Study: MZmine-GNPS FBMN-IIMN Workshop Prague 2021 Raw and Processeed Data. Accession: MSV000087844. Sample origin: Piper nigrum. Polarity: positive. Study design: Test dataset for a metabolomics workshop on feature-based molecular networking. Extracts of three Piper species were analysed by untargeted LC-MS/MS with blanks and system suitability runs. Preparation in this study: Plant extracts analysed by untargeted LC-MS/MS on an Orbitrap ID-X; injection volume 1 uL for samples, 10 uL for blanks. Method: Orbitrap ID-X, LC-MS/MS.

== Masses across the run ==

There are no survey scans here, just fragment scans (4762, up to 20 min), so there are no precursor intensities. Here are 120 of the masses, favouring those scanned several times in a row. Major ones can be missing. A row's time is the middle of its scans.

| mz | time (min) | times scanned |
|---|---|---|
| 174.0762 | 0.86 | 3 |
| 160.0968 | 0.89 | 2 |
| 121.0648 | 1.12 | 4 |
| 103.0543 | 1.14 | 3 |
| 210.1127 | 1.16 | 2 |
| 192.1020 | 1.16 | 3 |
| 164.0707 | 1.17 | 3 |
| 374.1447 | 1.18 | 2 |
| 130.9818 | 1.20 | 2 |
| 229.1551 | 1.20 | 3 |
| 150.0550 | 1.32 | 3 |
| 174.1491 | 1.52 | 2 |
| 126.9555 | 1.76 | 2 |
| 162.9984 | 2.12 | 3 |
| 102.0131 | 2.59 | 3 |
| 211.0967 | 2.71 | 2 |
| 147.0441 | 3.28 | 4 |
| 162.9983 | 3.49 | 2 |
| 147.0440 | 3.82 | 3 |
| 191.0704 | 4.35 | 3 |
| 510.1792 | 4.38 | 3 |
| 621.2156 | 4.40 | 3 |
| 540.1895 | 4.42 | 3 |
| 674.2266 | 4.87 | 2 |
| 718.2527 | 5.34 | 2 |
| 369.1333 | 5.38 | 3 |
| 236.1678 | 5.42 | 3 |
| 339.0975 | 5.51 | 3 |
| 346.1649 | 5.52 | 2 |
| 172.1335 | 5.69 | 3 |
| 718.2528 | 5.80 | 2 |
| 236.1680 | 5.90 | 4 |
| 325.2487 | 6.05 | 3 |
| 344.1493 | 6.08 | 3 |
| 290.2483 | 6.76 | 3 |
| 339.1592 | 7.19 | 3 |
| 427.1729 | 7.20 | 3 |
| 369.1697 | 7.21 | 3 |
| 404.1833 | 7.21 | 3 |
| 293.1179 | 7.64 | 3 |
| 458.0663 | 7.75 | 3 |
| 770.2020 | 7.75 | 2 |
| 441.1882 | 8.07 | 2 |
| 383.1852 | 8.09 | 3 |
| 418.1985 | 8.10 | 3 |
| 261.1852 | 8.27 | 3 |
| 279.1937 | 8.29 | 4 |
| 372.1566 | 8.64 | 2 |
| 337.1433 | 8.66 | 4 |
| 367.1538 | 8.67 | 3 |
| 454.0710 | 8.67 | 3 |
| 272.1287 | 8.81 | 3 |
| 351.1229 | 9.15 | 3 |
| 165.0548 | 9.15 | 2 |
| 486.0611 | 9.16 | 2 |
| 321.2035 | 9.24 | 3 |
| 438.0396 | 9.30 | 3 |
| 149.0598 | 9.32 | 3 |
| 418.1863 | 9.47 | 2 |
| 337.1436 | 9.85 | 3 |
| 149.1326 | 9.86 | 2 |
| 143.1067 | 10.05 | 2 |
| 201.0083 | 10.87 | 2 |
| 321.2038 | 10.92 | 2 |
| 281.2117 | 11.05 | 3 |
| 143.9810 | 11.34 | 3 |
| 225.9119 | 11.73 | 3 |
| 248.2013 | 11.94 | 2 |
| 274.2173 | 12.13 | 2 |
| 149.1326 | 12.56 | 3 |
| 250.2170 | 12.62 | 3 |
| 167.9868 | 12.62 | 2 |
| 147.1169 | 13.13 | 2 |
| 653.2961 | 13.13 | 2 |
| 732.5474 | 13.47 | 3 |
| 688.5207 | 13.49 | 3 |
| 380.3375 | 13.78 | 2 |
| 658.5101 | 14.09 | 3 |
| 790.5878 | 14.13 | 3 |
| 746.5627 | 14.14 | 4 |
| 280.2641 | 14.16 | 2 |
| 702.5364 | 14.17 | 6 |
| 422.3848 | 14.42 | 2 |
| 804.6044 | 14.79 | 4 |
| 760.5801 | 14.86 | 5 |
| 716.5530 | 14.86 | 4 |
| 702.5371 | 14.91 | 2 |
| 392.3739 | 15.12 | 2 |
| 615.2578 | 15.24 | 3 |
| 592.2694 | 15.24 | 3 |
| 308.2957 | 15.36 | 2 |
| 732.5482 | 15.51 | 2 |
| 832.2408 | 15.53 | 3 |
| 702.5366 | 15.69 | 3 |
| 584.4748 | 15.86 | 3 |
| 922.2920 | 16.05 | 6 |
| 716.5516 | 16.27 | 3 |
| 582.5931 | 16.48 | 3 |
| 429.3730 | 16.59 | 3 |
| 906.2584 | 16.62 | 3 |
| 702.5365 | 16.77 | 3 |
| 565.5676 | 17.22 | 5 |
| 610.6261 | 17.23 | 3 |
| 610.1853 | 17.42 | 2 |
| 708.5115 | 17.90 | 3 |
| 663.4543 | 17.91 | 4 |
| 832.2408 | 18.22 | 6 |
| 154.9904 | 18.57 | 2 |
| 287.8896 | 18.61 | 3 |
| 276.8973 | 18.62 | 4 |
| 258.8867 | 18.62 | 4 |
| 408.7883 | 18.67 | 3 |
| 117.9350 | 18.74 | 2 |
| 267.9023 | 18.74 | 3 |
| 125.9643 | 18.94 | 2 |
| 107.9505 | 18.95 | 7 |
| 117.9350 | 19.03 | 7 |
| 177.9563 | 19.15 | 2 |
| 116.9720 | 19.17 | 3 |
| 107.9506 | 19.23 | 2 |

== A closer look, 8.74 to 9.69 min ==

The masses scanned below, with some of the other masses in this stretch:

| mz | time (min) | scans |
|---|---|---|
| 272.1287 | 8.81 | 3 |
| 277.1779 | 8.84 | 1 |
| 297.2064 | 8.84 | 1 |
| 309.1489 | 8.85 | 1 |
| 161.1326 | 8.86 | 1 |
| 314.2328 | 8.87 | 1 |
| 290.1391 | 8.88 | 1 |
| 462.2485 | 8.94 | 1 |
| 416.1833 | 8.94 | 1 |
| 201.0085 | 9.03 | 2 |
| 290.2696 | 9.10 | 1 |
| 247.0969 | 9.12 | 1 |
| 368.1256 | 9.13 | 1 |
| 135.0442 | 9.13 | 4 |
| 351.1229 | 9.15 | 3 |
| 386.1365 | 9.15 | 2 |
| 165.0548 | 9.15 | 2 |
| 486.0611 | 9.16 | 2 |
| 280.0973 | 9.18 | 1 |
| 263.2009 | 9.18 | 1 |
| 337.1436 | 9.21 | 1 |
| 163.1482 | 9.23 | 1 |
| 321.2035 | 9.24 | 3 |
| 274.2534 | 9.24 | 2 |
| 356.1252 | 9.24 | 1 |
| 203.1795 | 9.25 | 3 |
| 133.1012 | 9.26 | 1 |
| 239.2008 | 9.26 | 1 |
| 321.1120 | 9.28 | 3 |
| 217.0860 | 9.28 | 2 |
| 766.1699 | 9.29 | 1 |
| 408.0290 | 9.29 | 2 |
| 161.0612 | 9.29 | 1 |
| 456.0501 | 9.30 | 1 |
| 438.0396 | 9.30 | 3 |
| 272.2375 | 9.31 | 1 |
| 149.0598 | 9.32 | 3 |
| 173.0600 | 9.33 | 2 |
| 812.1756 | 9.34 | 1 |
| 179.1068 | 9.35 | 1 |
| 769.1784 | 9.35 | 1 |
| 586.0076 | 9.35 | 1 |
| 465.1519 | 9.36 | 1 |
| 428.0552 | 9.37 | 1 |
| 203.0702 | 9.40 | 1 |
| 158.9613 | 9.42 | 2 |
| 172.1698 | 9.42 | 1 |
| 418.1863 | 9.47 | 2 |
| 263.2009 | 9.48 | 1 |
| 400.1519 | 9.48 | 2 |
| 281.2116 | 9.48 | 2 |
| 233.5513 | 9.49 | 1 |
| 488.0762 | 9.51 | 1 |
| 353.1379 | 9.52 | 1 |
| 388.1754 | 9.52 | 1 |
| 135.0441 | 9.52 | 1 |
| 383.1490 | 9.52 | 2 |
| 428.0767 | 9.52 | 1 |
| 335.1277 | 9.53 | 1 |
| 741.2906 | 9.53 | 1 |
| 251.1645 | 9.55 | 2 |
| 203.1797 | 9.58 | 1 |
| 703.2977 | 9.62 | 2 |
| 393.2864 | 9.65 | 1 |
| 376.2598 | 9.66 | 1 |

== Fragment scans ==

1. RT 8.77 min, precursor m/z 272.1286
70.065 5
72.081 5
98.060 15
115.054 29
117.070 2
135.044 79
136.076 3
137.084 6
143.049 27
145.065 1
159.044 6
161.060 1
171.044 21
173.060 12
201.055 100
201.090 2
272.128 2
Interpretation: C16H17NO3, seen as [M+H]+. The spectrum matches Piperyline, O=C(C=CC=Cc1ccc2c(c1)OCO2)N1CCCC1 (MSI level 2).
Peak formulas, by exact mass: 98.060: C5H8NO+ (piece *C(=O)N1CCCC1) | 115.054: C9H7+ | 117.070: C9H9+ | 135.044: C8H7O2+ | 136.076: C8H10NO+ | 143.049: C10H7O+ | 145.065: C10H9O+ | 159.044: C10H7O2+ | 171.044: C11H7O2+ | 173.060: C11H9O2+ (piece *C=CC=Cc1ccc2c(c1)OCO2) | 201.055: C12H9O3+ (piece *C(=O)C=CC=Cc1ccc2c(c1)OCO2) | 272.128: precursor

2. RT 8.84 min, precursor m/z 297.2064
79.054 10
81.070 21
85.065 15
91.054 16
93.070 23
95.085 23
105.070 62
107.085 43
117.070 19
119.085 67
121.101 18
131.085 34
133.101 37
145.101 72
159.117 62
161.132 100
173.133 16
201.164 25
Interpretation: Ion formula probably C17H29O4+. Confidence 0.69.
Peak formulas, by exact mass: 79.054: C6H7+ | 81.070: C6H9+ | 85.065: C5H9O+ | 91.054: C7H7+ | 93.070: C7H9+ | 95.085: C7H11+ | 105.070: C8H9+ | 107.085: C8H11+ | 117.070: C9H9+ | 119.085: C9H11+ | 121.101: C9H13+ | 131.085: C10H11+ | 133.101: C10H13+ | 145.101: C11H13+ | 159.117: C12H15+ | 161.132: C12H17+ | 201.164: C15H21+

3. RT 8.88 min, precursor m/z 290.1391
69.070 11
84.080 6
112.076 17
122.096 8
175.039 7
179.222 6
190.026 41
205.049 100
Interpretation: [M+H]+ of C16H19NO4; best candidate, uncertain: COc1cc2c(cc1C=CC(=O)N1CCCCC1)OCO2. Confidence 0.69.
Chance of each structure for C16H19NO4 [M+H]+: COc1cc2c(cc1C=CC(=O)N1CCCCC1)OCO2 0.69 | COc1cc(C=CC(=O)N2CCCCC2)cc2c1OCO2 0.04 | other 0.27
Peak formulas, by exact mass: 69.070: C5H9+ | 84.080: C5H10N+ | 112.076: C6H10NO+ | 122.096: C8H12N+ | 175.039: C10H7O3+ | 190.026: C10H6O4+• | 205.049: C11H9O4+

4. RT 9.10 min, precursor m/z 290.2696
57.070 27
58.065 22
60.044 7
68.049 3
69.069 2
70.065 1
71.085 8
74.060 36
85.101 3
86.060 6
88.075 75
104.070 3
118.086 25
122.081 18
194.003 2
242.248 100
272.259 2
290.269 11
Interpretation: Composition C16H36NO3+; not identified further. Confidence 0.99. Likely class: Organonitrogen compounds.
Peak formulas, by exact mass: 57.070: C4H9+ | 58.065: C3H8N+ | 60.044: C2H6NO+ | 71.085: C5H11+ | 74.060: C3H8NO+ | 86.060: C4H8NO+ | 88.075: C4H10NO+ | 118.086: C5H12NO2+ | 122.081: C4H12NO3+ | 242.248: C15H32NO+ | 290.269: precursor

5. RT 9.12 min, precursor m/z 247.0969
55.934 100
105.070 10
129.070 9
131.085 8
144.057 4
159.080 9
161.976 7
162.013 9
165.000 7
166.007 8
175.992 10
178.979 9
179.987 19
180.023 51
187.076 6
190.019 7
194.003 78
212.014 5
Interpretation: Ion formula probably C14H15O4+. Some main peaks are unassigned, so the spectrum may be mixed.

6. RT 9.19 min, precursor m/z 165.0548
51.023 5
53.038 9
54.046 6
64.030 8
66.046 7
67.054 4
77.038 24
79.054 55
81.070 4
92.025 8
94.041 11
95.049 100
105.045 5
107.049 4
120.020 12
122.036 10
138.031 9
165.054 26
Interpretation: Composition C9H9O3+; not identified further. Confidence 1.00.
Peak formulas, by exact mass: 51.023: C4H3+ | 53.038: C4H5+ | 67.054: C5H7+ | 77.038: C6H5+ | 79.054: C6H7+ | 81.070: C6H9+ | 94.041: C6H6O+• | 95.049: C6H7O+ | 107.049: C7H7O+ | 120.020: C7H4O2+• | 122.036: C7H6O2+• | 165.054: precursor

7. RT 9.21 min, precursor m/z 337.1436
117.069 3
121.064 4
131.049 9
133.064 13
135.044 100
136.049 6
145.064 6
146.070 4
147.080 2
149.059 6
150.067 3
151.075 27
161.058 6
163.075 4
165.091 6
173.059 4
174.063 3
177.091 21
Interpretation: Composition C21H21O4+; not identified further. Confidence 0.99.
Peak formulas, by exact mass: 131.049: C9H7O+ | 133.064: C9H9O+ | 135.044: C8H7O2+ | 145.064: C10H9O+ | 149.059: C9H9O2+ | 151.075: C9H11O2+ | 165.091: C10H13O2+ | 177.091: C11H13O2+

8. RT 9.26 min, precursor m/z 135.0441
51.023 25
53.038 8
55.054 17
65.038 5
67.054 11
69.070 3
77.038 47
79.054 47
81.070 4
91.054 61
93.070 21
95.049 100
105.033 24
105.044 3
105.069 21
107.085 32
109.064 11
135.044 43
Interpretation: Composition C8H7O2+; not identified further. Confidence 1.00.
Peak formulas, by exact mass: 51.023: C4H3+ | 53.038: C4H5+ | 65.038: C5H5+ | 77.038: C6H5+ | 79.054: C6H7+ | 91.054: C7H7+ | 105.033: C7H5O+ | 135.044: precursor

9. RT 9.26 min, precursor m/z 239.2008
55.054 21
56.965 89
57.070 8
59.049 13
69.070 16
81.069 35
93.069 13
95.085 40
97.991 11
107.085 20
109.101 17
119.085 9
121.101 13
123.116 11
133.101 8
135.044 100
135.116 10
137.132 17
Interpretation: Ion C15H27O2+, likely [M+H]+ of C15H26O2; structure open. Confidence 0.78.
Peak formulas, by exact mass: 55.054: C4H7+ | 57.070: C4H9+ | 59.049: C3H7O+ | 69.070: C5H9+ | 81.069: C6H9+ | 93.069: C7H9+ | 95.085: C7H11+ | 107.085: C8H11+ | 109.101: C8H13+ | 119.085: C9H11+ | 121.101: C9H13+ | 123.116: C9H15+ | 135.116: C10H15+ | 137.132: C10H17+

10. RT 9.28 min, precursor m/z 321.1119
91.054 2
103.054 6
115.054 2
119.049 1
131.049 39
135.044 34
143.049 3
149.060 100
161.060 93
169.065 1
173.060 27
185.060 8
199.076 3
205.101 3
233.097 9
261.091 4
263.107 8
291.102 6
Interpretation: Composition C20H17O4+; not identified further. Confidence 0.99.
Peak formulas, by exact mass: 103.054: C8H7+ | 131.049: C9H7O+ | 135.044: C8H7O2+ | 149.060: C9H9O2+ | 161.060: C10H9O2+ | 173.060: C11H9O2+ | 185.060: C12H9O2+ | 263.107: C18H15O2+

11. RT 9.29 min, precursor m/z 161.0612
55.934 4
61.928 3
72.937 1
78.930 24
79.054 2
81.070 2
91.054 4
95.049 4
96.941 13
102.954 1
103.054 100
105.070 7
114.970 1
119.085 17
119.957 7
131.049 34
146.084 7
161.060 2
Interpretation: Fragments with one fitting formula: 105.070 C8H9+, 103.054 C8H7+. No confident formula. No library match.

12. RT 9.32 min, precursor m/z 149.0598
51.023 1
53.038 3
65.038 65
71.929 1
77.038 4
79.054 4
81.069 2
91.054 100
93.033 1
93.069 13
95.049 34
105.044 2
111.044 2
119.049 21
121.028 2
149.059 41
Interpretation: Composition C9H9O2+; not identified further. Confidence 1.00.
Peak formulas, by exact mass: 65.038: C5H5+ | 79.054: C6H7+ | 91.054: C7H7+ | 93.069: C7H9+ | 95.049: C6H7O+ | 119.049: C8H7O+ | 149.059: precursor

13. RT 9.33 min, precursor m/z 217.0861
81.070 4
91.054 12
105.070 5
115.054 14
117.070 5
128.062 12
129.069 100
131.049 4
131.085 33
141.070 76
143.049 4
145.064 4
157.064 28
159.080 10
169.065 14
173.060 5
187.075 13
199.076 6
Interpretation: Composition C13H13O3+; not identified further. Confidence 1.00.
Peak formulas, by exact mass: 91.054: C7H7+ | 105.070: C8H9+ | 115.054: C9H7+ | 117.070: C9H9+ | 128.062: C10H8+• | 129.069: C10H9+ | 131.085: C10H11+ | 141.070: C11H9+ | 145.064: C10H9O+ | 157.064: C11H9O+ | 159.080: C11H11O+ | 169.065: C12H9O+ | 173.060: C11H9O2+ | 187.075: C12H11O2+ | 199.076: C13H11O2+

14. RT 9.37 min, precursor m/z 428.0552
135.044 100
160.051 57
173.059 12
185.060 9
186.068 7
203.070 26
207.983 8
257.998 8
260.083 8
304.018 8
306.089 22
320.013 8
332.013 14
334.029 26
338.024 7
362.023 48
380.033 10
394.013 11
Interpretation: Candidate ion formulas, none certain: C18H19ClNO7S+ 0.15. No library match.

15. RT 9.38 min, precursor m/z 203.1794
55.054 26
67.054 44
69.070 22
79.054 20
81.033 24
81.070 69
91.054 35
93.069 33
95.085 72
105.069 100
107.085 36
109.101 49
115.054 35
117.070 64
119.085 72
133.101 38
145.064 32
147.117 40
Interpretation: Composition C15H23+; not identified further. Confidence 1.00.
Peak formulas, by exact mass: 55.054: C4H7+ | 67.054: C5H7+ | 69.070: C5H9+ | 79.054: C6H7+ | 81.070: C6H9+ | 91.054: C7H7+ | 93.069: C7H9+ | 95.085: C7H11+ | 105.069: C8H9+ | 107.085: C8H11+ | 109.101: C8H13+ | 117.070: C9H9+ | 119.085: C9H11+ | 133.101: C10H13+ | 147.117: C11H15+

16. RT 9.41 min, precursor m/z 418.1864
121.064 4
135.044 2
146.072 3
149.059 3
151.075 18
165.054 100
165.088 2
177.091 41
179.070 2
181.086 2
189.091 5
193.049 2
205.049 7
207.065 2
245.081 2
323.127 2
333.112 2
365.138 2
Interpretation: [M+NH4]+ of C22H24O7; best candidate, uncertain: COc1ccc(CC2COC(=O)C2Cc2cc(OC)c3c(c2)OCO3)cc1OC. Confidence 0.61.
Chance of each structure for C22H24O7 [M+NH4]+: COc1ccc(CC2COC(=O)C2Cc2cc(OC)c3c(c2)OCO3)cc1OC 0.61 | other 0.39
Peak formulas, by exact mass: 151.075: C9H11O2+ | 165.054: C9H9O3+ | 177.091: C11H13O2+ | 189.091: C12H13O2+ | 205.049: C11H9O4+

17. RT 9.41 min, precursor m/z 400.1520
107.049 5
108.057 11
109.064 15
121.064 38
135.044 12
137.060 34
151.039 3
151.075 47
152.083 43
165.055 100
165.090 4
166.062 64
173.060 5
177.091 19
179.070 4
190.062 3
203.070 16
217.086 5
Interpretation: Fragments with one fitting formula: 151.075 C9H11O2+, 137.060 C8H9O2+, 121.064 C8H9O+, 109.064 C7H9O+. Candidate ion formulas, none certain: C18H27NO7P+ 0.16. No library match.

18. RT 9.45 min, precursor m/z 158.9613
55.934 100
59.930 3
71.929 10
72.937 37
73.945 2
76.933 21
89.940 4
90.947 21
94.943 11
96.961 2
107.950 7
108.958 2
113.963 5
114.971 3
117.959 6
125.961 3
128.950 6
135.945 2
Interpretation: Likely salt cluster ion. Confidence 0.80.

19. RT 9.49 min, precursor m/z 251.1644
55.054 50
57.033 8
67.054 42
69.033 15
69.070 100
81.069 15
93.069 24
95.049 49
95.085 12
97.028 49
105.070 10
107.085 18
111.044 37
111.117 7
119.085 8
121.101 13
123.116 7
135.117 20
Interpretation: Composition C15H23O3+; not identified further. Confidence 1.00.
Peak formulas, by exact mass: 55.054: C4H7+ | 57.033: C3H5O+ | 67.054: C5H7+ | 69.033: C4H5O+ | 69.070: C5H9+ | 81.069: C6H9+ | 93.069: C7H9+ | 95.049: C6H7O+ | 95.085: C7H11+ | 97.028: C5H5O2+ | 105.070: C8H9+ | 107.085: C8H11+ | 111.044: C6H7O2+ | 111.117: C8H15+ | 119.085: C9H11+ | 121.101: C9H13+ | 123.116: C9H15+ | 135.117: C10H15+

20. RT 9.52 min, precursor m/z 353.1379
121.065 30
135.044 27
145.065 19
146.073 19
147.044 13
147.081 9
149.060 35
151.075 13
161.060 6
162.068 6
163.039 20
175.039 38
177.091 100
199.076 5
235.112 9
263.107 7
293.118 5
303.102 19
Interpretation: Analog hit: arctigenin | COc1cc(CC2C(=O)OCC2Cc2ccc(OC)c(OC)c2)ccc1O | [M+H-H2O]+ | delta -2.0157 | -H2. That gives C21H21O5+.
Peak formulas, by exact mass: 121.065: C8H9O+ | 135.044: C8H7O2+ | 145.065: C10H9O+ | 146.073: C10H10O+• | 147.044: C9H7O2+ | 147.081: C10H11O+ | 149.060: C9H9O2+ | 151.075: C9H11O2+ | 161.060: C10H9O2+ | 163.039: C9H7O3+ | 175.039: C10H7O3+ | 177.091: C11H13O2+ | 199.076: C13H11O2+ | 263.107: C18H15O2+ | 303.102: C20H15O3+

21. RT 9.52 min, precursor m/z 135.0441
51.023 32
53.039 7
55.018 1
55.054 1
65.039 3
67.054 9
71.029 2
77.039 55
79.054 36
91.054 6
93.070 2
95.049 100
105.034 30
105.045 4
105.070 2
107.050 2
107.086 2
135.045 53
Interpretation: Composition C8H7O2+; not identified further. May be an in-source fragment. Confidence 1.00.
Peak formulas, by exact mass: 51.023: C4H3+ | 53.039: C4H5+ | 77.039: C6H5+ | 79.054: C6H7+ | 91.054: C7H7+ | 105.034: C7H5O+ | 135.045: precursor

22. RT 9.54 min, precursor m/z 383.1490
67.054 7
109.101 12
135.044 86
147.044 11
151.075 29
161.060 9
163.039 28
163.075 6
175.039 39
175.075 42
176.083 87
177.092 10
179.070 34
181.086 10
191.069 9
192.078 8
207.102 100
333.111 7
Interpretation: Appears at about the same time as scan 16, and the two masses fit one molecule, C22H24O7, as [M+NH4]+ there and [M+H-H2O]+ here. So this ion is probably C22H23O6+.
Peak formulas, by exact mass: 67.054: C5H7+ | 109.101: C8H13+ | 135.044: C8H7O2+ | 147.044: C9H7O2+ | 151.075: C9H11O2+ | 161.060: C10H9O2+ | 163.039: C9H7O3+ | 163.075: C10H11O2+ | 175.039: C10H7O3+ | 175.075: C11H11O2+ | 176.083: C11H12O2+• | 179.070: C10H11O3+ | 191.069: C11H11O3+ | 207.102: C12H15O3+ | 333.111: C21H17O4+

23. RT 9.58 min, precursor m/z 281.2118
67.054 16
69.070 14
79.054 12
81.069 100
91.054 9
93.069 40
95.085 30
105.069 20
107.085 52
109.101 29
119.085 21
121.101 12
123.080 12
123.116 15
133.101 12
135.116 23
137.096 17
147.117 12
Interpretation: Composition C17H29O3+; not identified further. Confidence 1.00.
Peak formulas, by exact mass: 67.054: C5H7+ | 69.070: C5H9+ | 79.054: C6H7+ | 81.069: C6H9+ | 91.054: C7H7+ | 93.069: C7H9+ | 95.085: C7H11+ | 105.069: C8H9+ | 107.085: C8H11+ | 109.101: C8H13+ | 119.085: C9H11+ | 121.101: C9H13+ | 123.080: C8H11O+ | 123.116: C9H15+ | 133.101: C10H13+ | 135.116: C10H15+ | 137.096: C9H13O+ | 147.117: C11H15+

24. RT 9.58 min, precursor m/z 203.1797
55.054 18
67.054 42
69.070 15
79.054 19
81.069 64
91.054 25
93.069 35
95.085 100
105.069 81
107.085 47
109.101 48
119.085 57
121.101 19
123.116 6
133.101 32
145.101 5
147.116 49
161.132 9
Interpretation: Composition C15H23+; not identified further. Confidence 1.00.
Peak formulas, by exact mass: 55.054: C4H7+ | 67.054: C5H7+ | 69.070: C5H9+ | 79.054: C6H7+ | 81.069: C6H9+ | 91.054: C7H7+ | 93.069: C7H9+ | 95.085: C7H11+ | 105.069: C8H9+ | 107.085: C8H11+ | 109.101: C8H13+ | 119.085: C9H11+ | 121.101: C9H13+ | 123.116: C9H15+ | 133.101: C10H13+ | 145.101: C11H13+ | 147.116: C11H15+ | 161.132: C12H17+

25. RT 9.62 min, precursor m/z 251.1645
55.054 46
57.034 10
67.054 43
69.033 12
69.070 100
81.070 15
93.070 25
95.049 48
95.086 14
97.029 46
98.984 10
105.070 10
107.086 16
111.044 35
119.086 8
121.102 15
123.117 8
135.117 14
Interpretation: Ion C15H23O3+, likely [M+H]+ of C15H22O3; structure open. Confidence 0.90.
Peak formulas, by exact mass: 55.054: C4H7+ | 57.034: C3H5O+ | 67.054: C5H7+ | 69.033: C4H5O+ | 69.070: C5H9+ | 81.070: C6H9+ | 93.070: C7H9+ | 95.049: C6H7O+ | 95.086: C7H11+ | 97.029: C5H5O2+ | 105.070: C8H9+ | 107.086: C8H11+ | 111.044: C6H7O2+ | 119.086: C9H11+ | 121.102: C9H13+ | 123.117: C9H15+ | 135.117: C10H15+

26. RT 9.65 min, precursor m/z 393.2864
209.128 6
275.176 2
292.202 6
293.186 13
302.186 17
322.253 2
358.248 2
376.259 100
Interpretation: [M+NH4]+ of C21H33N3O3; best candidate, uncertain: CC(C)(C)C(=O)Nc1cc(NC(=O)C(C)(C)C)cc(NC(=O)C(C)(C)C)c1. Confidence 0.65.
Chance of each structure for C21H33N3O3 [M+NH4]+: CC(C)(C)C(=O)Nc1cc(NC(=O)C(C)(C)C)cc(NC(=O)C(C)(C)C)c1 0.65 | N-[3,5-bis(2-methylbutanoylamino)phenyl]-2-methylbutanamide, CCC(C)C(=O)Nc1cc(NC(=O)C(C)CC)cc(NC(=O)C(C)CC)c1 0.05 | other 0.30
Peak formulas, by exact mass: 209.128: C11H17N2O2+ | 292.202: C16H26N3O2+ | 293.186: C16H25N2O3+ | 302.186: C19H26O3+• | 376.259: C21H34N3O3+

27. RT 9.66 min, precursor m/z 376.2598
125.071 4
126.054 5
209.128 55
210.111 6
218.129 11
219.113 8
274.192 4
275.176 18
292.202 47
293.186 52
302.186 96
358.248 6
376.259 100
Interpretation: Appears at about the same time as scan 26, and together they fit one molecule, C21H33N3O3, as [M+NH4]+ there and [M+H]+ here. So this ion is probably C21H34N3O3+.
Peak formulas, by exact mass: 125.071: C6H9N2O+ | 126.054: C6H8NO2+ | 209.128: C11H17N2O2+ | 210.111: C11H16NO3+ | 218.129: C12H16N3O+ | 275.176: C16H23N2O2+ | 292.202: C16H26N3O2+ | 293.186: C16H25N2O3+ | 302.186: C17H24N3O2+ | 358.248: C21H32N3O2+ | 376.259: precursor

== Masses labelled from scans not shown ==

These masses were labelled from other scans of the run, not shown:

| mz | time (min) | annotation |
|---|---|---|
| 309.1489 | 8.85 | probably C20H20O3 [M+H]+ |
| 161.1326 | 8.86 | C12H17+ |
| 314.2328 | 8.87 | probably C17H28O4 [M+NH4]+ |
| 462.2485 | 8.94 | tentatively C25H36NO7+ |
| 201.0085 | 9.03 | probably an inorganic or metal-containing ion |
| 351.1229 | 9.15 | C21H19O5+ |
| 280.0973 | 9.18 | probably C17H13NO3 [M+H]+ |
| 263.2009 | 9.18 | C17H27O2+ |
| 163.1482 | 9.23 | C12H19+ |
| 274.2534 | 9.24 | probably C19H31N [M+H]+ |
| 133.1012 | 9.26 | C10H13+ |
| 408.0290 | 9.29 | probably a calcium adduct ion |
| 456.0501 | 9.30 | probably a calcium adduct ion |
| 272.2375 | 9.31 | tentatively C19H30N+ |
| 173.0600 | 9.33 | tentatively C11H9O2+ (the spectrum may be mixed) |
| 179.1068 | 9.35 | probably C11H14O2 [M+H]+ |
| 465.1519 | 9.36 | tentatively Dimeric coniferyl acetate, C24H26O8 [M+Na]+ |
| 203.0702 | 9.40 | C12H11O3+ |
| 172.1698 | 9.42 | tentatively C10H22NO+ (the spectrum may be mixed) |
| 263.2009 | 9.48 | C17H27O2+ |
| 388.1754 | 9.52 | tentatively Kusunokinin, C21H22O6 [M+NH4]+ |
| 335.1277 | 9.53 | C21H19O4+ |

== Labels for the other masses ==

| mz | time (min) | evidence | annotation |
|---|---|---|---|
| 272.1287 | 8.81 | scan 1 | putatively Piperyline, C16H17NO3 [M+H]+ |
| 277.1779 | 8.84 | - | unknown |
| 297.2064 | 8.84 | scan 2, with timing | probably [M+H]+ of the molecule that gives 314.2328 (C17H28O4) |
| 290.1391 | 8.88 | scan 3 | tentatively COc1cc2c(cc1C=CC(=O)N1CCCCC1)OCO2, C16H19NO4 [M+H]+ |
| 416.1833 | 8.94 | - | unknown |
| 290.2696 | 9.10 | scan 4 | C16H36NO3+ |
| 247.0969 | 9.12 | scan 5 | tentatively C14H15O4+ (the spectrum may be mixed) |
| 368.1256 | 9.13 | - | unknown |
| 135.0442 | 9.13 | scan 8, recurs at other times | C8H7O2+ (perhaps background, or a peak's tail) |
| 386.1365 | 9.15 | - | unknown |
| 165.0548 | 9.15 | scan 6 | C9H9O3+ |
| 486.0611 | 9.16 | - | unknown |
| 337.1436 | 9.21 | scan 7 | C21H21O4+ |
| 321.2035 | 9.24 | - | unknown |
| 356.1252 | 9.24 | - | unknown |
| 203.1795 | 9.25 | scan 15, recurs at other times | C15H23+ (perhaps background, or a peak's tail) |
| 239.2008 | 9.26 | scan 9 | probably C15H26O2 [M+H]+ |
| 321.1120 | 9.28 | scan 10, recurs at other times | C20H17O4+ (perhaps background, or a peak's tail) |
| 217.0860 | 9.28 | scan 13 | C13H13O3+ |
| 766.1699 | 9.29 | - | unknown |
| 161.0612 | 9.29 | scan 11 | unknown |
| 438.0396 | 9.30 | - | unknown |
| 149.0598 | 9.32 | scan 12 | C9H9O2+ |
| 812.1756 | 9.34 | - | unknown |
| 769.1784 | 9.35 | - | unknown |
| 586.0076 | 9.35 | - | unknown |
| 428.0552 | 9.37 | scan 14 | unknown |
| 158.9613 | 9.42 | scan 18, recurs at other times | probably a salt cluster ion (perhaps background, or a peak's tail) |
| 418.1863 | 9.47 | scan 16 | tentatively COc1ccc(CC2COC(=O)C2Cc2cc(OC)c3c(c2)OCO3)cc1OC, C22H24O7 [M+NH4]+ |
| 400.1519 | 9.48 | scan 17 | unknown |
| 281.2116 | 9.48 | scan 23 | C17H29O3+ |
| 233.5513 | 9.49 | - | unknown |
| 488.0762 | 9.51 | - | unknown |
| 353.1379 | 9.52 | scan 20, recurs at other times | C21H21O5+ (perhaps background, or a peak's tail) |
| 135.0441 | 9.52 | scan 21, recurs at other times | C8H7O2+ (perhaps background, or a peak's tail) |
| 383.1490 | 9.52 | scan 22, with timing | probably [M+H-H2O]+ of the molecule that gives 418.1863 (C22H24O7) |
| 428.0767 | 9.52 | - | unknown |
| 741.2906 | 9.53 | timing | probably [2M+H]+ of the molecule that gives 388.1754 (tentatively Kusunokinin) |
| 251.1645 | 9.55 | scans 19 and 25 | probably C15H22O3 [M+H]+ |
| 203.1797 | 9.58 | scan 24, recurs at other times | C15H23+ (perhaps background, or a peak's tail) |
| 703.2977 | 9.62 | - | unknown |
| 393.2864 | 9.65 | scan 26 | tentatively CC(C)(C)C(=O)Nc1cc(NC(=O)C(C)(C)C)cc(NC(=O)C(C)(C)C)c1, C21H33N3O3 [M+NH4]+, usually a lab contaminant |
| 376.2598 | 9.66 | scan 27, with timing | probably [M+H]+ of the molecule that gives 393.2864 (C21H33N3O3), usually a lab contaminant |

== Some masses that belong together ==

- At 8.87 min, 2 masses probably come from one molecule, C17H28O4: 314.2328 [M+NH4]+ and 297.2064 [M+H]+.
- At 9.47 min, 2 masses probably come from one molecule, tentatively COc1ccc(CC2COC(=O)C2Cc2cc(OC)c3c(c2)OCO3)cc1OC (C22H24O7): 418.1863 [M+NH4]+ and 383.1490 [M+H-H2O]+.
- At 9.52 min, 2 masses probably come from one molecule, tentatively Kusunokinin (C21H22O6): 388.1754 [M+NH4]+ and 741.2906 [2M+H]+.
- At 9.65 min, 2 masses probably come from one molecule, tentatively CC(C)(C)C(=O)Nc1cc(NC(=O)C(C)(C)C)cc(NC(=O)C(C)(C)C)c1 (C21H33N3O3), usually a lab contaminant: 393.2864 [M+NH4]+ and 376.2598 [M+H]+.